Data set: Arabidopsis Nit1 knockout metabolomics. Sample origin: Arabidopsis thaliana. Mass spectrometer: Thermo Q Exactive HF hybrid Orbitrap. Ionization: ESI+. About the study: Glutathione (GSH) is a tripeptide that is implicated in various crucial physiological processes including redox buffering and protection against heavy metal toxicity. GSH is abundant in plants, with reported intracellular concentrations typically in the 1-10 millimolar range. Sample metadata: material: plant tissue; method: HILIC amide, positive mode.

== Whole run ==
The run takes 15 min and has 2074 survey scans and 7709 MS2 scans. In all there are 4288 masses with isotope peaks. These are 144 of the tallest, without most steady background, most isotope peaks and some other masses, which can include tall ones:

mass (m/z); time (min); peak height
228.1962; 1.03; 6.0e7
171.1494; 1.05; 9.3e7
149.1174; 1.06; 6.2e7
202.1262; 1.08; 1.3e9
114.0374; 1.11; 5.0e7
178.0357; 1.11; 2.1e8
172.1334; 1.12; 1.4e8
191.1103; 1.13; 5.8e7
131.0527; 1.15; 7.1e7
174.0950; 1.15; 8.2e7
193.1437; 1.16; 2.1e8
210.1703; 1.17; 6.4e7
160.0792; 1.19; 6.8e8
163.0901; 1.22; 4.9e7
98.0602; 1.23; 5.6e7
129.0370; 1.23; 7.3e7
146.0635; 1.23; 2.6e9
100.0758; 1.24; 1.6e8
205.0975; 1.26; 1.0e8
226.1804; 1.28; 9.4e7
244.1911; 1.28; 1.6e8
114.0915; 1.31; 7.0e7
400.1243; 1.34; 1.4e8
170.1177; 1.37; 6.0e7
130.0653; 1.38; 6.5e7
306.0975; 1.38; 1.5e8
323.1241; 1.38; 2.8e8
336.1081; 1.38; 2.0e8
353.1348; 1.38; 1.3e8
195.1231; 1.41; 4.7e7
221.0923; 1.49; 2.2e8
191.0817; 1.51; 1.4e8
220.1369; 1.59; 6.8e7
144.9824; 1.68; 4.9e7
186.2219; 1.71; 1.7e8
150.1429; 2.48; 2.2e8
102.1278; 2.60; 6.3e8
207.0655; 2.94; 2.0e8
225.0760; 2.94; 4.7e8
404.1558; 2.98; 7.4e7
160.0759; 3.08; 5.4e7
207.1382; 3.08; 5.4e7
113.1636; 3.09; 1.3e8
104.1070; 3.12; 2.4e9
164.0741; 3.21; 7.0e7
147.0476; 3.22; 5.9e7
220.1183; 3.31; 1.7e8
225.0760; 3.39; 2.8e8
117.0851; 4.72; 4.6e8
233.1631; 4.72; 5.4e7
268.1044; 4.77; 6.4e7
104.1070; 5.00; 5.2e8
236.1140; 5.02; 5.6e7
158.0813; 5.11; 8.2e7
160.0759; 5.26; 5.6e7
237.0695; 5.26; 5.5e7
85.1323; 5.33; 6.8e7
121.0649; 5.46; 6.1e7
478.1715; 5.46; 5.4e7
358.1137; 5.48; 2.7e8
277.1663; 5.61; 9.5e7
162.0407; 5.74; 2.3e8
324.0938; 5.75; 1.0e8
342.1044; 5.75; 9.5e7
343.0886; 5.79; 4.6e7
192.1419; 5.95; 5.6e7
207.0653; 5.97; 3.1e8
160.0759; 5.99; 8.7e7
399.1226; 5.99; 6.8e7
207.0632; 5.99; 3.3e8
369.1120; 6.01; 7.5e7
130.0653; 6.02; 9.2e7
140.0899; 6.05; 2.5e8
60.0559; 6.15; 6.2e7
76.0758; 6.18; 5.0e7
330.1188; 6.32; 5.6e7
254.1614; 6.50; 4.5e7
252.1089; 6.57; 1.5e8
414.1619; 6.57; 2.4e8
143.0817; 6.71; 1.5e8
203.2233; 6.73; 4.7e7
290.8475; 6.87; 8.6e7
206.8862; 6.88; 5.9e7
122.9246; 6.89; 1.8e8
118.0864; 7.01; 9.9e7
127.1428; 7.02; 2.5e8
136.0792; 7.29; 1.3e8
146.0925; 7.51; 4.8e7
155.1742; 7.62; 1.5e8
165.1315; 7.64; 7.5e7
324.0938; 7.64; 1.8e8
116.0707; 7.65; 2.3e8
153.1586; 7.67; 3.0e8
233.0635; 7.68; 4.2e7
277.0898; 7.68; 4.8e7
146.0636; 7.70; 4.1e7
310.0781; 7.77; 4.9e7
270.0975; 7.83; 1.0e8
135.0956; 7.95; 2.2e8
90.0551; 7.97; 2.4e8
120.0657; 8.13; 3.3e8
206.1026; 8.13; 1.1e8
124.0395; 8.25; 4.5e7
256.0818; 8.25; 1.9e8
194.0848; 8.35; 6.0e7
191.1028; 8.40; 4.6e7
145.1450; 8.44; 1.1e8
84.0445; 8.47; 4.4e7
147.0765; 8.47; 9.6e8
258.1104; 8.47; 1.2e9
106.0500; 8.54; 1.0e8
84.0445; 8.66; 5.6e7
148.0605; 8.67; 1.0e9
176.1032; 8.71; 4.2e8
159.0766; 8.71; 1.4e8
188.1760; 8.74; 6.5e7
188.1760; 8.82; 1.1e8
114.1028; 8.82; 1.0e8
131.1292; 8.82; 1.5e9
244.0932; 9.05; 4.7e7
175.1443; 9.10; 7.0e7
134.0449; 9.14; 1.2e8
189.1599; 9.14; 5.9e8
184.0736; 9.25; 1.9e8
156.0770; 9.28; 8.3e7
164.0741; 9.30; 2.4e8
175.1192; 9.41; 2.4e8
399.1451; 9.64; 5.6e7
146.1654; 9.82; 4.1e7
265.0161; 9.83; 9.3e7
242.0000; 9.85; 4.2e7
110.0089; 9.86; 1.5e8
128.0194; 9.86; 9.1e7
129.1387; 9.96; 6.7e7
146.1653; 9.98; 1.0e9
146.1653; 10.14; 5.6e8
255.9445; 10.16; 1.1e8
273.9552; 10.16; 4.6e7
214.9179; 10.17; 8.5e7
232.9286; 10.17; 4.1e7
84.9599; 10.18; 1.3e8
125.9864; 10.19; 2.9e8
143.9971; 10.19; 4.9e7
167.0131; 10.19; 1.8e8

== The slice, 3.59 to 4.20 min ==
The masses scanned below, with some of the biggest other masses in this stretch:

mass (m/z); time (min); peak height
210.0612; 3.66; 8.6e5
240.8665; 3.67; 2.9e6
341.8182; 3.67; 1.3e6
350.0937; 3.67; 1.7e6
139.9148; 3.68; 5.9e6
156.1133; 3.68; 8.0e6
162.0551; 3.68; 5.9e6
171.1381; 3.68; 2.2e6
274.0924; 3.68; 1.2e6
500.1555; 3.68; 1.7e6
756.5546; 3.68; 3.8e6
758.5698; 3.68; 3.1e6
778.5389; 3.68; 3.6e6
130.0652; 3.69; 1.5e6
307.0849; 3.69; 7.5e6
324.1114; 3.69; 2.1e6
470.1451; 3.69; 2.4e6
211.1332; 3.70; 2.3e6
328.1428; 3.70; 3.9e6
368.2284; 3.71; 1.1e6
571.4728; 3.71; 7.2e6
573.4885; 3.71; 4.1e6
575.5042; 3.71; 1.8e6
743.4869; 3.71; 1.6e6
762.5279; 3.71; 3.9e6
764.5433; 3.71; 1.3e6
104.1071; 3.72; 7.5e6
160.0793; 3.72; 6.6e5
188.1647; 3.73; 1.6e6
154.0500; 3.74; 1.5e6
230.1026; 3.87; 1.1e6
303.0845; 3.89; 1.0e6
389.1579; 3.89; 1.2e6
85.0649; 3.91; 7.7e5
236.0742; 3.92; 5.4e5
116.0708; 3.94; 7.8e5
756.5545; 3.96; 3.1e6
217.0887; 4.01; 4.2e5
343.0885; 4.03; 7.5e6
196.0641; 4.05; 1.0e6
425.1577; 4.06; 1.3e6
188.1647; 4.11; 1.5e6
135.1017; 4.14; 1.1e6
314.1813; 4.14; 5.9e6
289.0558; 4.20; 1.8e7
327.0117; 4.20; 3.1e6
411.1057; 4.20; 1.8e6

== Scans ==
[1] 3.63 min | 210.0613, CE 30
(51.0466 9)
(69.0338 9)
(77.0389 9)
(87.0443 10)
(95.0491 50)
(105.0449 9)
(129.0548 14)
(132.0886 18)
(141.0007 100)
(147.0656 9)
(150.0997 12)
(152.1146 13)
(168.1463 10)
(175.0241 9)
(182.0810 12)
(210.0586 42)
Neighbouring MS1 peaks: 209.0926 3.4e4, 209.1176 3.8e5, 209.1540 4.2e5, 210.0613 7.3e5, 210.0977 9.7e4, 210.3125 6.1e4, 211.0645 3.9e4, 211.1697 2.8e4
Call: Fragments with one fitting formula: 147.0656 C6H11O4+. No formula scored well. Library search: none.

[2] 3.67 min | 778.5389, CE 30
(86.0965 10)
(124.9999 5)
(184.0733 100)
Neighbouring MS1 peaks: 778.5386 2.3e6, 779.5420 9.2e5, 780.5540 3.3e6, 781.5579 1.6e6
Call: Ion formula probably C42H78NNaO8P+. Class: Glycerophospholipids. This ion alone may not settle the call.
Annotated peaks: 86.0965 C5H12N+

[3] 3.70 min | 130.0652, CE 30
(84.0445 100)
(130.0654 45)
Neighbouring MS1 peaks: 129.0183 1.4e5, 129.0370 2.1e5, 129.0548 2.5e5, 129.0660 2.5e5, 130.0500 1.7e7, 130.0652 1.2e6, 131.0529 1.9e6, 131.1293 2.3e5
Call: Ion formula probably C9H8N+. A better scan would help confirm this. Much of the strong signal is not assigned to this ion. The spectrum may be mixed.

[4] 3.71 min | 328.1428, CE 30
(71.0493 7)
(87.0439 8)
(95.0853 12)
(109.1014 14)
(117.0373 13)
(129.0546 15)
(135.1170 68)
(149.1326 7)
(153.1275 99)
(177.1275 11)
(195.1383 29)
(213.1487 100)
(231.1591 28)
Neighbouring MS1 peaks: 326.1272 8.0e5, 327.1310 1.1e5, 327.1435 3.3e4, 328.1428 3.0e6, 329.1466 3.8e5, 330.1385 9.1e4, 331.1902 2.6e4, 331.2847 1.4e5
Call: Ion C12H26NO7S+, likely [M+NH4]+ of C12H22O7S; structure open.
Annotated peaks: 71.0493 C4H7O+; 87.0439 C4H7O2+; 95.0853 C7H11+; 109.1014 C8H13+; 117.0373 C5H9OS+; 129.0546 C6H9O3+; 135.1170 C10H15+; 149.1326 C11H17+; 153.1275 C10H17O+; 177.1275 C12H17O+; 231.1591 C12H23O4+

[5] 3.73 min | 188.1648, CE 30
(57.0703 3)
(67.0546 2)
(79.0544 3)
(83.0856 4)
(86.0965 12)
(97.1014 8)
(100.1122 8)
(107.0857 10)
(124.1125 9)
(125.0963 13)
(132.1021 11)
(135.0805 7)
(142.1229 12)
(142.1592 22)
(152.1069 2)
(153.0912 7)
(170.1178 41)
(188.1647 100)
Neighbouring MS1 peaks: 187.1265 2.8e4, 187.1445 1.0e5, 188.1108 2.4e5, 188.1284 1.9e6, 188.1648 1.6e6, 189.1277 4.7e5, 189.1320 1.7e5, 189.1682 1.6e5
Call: Ion C10H22NO2+, likely [M+H]+ of C10H21NO2; structure open. The spectrum may be mixed.
Annotated peaks: 57.0703 C4H9+; 67.0546 C5H7+; 79.0544 C6H7+; 83.0856 C6H11+; 86.0965 C5H12N+; 97.1014 C7H13+; 100.1122 C6H14N+; 107.0857 C8H11+; 124.1125 C8H14N+; 125.0963 C8H13O+; 132.1021 C6H14NO2+; 142.1229 C8H16NO+; 142.1592 C9H20N+; 188.1647 C10H22NO2+ (precursor)

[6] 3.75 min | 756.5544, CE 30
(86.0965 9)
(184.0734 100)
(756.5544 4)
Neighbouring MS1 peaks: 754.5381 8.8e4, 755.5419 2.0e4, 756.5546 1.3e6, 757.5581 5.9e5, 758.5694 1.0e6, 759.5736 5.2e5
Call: Ion C42H79NO8P+, likely [M+H]+ of C42H78NO8P; structure open.
Annotated peaks: 86.0965 C5H12N+; 184.0734 C5H15NO4P+; 756.5544 C42H79NO8P+ (precursor)

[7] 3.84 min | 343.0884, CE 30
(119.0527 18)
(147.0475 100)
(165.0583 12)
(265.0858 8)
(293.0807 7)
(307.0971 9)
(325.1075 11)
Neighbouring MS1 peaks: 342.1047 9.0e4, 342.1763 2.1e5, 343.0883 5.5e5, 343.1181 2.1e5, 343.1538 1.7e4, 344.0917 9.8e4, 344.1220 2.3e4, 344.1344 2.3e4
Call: Candidate ion formulas, none certain: C12H23O7S2+ 0.20. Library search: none.

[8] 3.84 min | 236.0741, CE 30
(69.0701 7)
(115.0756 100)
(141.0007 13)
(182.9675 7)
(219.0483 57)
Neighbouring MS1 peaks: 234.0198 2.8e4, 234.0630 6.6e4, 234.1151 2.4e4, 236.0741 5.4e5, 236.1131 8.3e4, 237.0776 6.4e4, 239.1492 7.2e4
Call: [M+NH4]+ of C12H10O2S, probably Diphenylsulfone, O=S(=O)(c1ccccc1)c1ccccc1.
Annotated peaks: 69.0701 C5H9+; 115.0756 C6H11O2+; 141.0007 C6H5O2S+ (piece *S(=O)(=O)c1ccccc1); 219.0483 C12H11O2S+
Possible structures for C12H10O2S [M+NH4]+ (probability): Diphenylsulfone, O=S(=O)(c1ccccc1)c1ccccc1, p=0.86; something else, p=0.14

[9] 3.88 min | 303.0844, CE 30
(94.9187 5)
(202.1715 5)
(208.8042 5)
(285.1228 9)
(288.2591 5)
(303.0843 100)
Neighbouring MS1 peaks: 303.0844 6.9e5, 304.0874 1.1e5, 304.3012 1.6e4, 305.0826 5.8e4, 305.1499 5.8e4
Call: Ion formula C11H20KO7+; adduct and structure open. This ion alone may not settle the call.

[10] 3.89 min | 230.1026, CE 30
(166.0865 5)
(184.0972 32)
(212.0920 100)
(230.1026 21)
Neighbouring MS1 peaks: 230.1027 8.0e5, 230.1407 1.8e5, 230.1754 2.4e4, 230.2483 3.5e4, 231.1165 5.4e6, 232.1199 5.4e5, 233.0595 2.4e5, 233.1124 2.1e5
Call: [M+H]+ of C10H15NO5, probably 1-(4-carboxybutanoyl)pyrrolidine-2-carboxylic acid, O=C(O)CCCC(=O)N1CCCC1C(=O)O.
Annotated peaks: 166.0865 C9H12NO2+; 184.0972 C9H14NO3+; 212.0920 C10H14NO4+; 230.1026 C10H16NO5+ (precursor)
Possible structures for C10H15NO5 [M+H]+ (probability): 1-(4-carboxybutanoyl)pyrrolidine-2-carboxylic acid, O=C(O)CCCC(=O)N1CCCC1C(=O)O, p=0.70; 1-[(3R)-3-carboxybutanoyl]pyrrolidine-2-carboxylic acid, CC(CC(=O)N1CCCC1C(=O)O)C(=O)O, p=0.03; something else, p=0.27

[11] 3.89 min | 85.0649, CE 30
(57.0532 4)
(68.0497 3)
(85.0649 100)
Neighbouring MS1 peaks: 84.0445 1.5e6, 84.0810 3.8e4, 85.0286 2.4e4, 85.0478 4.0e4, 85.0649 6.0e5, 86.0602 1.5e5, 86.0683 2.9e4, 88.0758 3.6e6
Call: Ion formula C5H9O+; adduct and structure open. A better scan would help confirm this.

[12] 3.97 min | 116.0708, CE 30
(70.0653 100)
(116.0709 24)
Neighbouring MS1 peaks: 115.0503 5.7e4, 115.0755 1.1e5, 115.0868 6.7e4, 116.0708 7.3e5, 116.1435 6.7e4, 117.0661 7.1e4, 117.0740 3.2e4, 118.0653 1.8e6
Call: Ion C5H10NO2+, likely [M+H]+ of C5H9NO2; structure open.
Annotated peaks: 70.0653 C4H8N+; 116.0709 C5H10NO2+ (precursor)
Possible structures for C5H9NO2 [M+H]+ (probability): Proline, O=C(O)C1CCCN1, p=0.36; something else, p=0.64

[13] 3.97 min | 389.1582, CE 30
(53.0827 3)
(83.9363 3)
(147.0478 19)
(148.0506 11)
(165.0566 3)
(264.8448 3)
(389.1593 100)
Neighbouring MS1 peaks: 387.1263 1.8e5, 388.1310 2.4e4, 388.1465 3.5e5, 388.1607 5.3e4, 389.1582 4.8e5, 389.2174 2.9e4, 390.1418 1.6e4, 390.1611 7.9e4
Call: Ion formula probably C16H30KO8+. This ion alone may not settle the call.

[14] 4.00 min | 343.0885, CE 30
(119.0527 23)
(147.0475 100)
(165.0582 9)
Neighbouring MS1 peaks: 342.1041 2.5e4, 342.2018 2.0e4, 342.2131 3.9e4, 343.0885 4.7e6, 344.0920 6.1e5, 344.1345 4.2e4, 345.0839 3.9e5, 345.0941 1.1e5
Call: Candidate ion formulas, none certain: C12H23O7S2+ 0.62. If right, neutral C12H22O7S2, [M+H]+. Assuming C12H23O7S2+: peaks explained: 165.0582 C6H13O3S+, 147.0475 C6H11O2S+, 119.0527 C5H11OS+. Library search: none.

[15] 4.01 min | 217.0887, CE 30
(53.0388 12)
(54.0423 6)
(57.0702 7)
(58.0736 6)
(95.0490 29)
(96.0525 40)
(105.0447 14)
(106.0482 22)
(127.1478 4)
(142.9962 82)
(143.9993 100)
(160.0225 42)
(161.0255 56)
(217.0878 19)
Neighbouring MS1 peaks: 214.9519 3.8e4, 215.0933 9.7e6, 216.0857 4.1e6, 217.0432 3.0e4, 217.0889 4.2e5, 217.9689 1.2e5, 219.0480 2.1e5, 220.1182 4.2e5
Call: Reads as magnesium adduct ion (MgC4H16N3O4Na+).

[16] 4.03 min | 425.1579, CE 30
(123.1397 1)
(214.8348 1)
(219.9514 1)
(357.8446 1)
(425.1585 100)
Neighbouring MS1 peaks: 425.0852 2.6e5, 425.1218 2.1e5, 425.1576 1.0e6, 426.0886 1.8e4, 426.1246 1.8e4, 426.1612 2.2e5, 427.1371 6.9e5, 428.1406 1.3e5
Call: Ion formula probably C22H26NaO7+. A better scan would help confirm this.

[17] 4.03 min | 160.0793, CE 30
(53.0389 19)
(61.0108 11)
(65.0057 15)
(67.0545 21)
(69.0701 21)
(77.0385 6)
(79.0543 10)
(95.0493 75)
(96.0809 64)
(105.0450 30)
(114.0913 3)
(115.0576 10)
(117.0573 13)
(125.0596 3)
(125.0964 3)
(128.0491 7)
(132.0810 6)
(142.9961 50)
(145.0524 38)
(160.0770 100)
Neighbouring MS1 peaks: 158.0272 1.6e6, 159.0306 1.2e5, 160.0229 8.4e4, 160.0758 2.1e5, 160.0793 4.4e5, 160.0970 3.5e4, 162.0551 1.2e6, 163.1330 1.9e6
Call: Precursor loses CH3NO to 115.0576. Fragments with one fitting formula: 96.0809 C6H10N+, 69.0701 C5H9+, 67.0545 C5H7+, 53.0389 C4H5+. No formula scored well. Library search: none.

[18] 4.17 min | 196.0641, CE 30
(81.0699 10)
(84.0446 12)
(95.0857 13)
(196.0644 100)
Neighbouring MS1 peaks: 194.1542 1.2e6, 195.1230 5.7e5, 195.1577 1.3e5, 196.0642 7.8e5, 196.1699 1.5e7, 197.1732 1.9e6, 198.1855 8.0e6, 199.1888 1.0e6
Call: Ion formula probably C6H14NO4S+. A better scan would help confirm this. The spectrum may be mixed.
Annotated peaks: 81.0699 C6H9+; 84.0446 C4H6NO+; 196.0644 C6H14NO4S+ (precursor)

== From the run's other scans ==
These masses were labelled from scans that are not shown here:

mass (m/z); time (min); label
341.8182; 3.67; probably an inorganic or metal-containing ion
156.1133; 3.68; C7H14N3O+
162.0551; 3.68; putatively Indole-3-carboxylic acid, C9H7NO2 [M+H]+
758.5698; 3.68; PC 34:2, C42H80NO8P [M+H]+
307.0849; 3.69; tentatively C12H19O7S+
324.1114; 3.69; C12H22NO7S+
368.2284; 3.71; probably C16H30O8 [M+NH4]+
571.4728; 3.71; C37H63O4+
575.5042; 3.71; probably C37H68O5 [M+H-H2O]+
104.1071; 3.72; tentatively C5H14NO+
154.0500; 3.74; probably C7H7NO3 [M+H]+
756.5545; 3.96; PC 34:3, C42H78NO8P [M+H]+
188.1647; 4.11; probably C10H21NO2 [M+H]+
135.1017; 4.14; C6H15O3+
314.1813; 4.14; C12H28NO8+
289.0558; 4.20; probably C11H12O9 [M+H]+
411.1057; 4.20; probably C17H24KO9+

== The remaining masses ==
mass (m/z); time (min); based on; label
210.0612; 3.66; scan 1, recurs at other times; no label (perhaps background, or a peak's tail)
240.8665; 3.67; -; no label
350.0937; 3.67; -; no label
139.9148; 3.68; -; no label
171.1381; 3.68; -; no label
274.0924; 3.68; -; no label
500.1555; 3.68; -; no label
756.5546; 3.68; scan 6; probably C42H78NO8P [M+H]+
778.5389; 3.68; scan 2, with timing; probably [M+Na]+ of the molecule that gives 756.5546 (C42H78NO8P)
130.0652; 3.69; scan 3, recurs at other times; tentatively C9H8N+ (the spectrum may be mixed) (perhaps background, or a peak's tail)
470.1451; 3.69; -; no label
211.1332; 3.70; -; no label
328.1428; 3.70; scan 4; probably C12H22O7S [M+NH4]+
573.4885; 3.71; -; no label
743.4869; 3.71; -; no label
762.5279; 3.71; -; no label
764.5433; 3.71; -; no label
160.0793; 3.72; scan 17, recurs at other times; no label (perhaps background, or a peak's tail)
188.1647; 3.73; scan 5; probably C10H21NO2 [M+H]+ (the spectrum may be mixed)
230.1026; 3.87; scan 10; likely 1-(4-carboxybutanoyl)pyrrolidine-2-carboxylic acid, C10H15NO5 [M+H]+
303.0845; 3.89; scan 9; probably C11H20KO7+
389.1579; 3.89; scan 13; tentatively C16H30KO8+
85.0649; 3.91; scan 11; probably C5H9O+
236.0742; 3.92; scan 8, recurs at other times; likely Diphenylsulfone, C12H10O2S [M+NH4]+, usually a lab contaminant (perhaps background, or a peak's tail)
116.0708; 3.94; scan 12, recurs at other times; probably C5H9NO2 [M+H]+ (perhaps background, or a peak's tail)
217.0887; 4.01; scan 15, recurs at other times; probably a magnesium adduct ion (perhaps background, or a peak's tail)
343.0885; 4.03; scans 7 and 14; no label
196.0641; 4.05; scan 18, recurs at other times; tentatively C6H14NO4S+ (the spectrum may be mixed) (perhaps background, or a peak's tail)
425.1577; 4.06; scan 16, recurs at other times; tentatively C22H26NaO7+ (perhaps background, or a peak's tail)
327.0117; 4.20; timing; probably [M+K]+ of the molecule that gives 289.0558 (C11H12O9)

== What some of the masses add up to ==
- At 3.68 min, 2 masses probably come from one molecule, C42H78NO8P: 756.5546 [M+H]+ and 778.5389 [M+Na]+.
- At 4.20 min, 2 masses probably come from one molecule, C11H12O9: 289.0558 [M+H]+ and 327.0117 [M+K]+.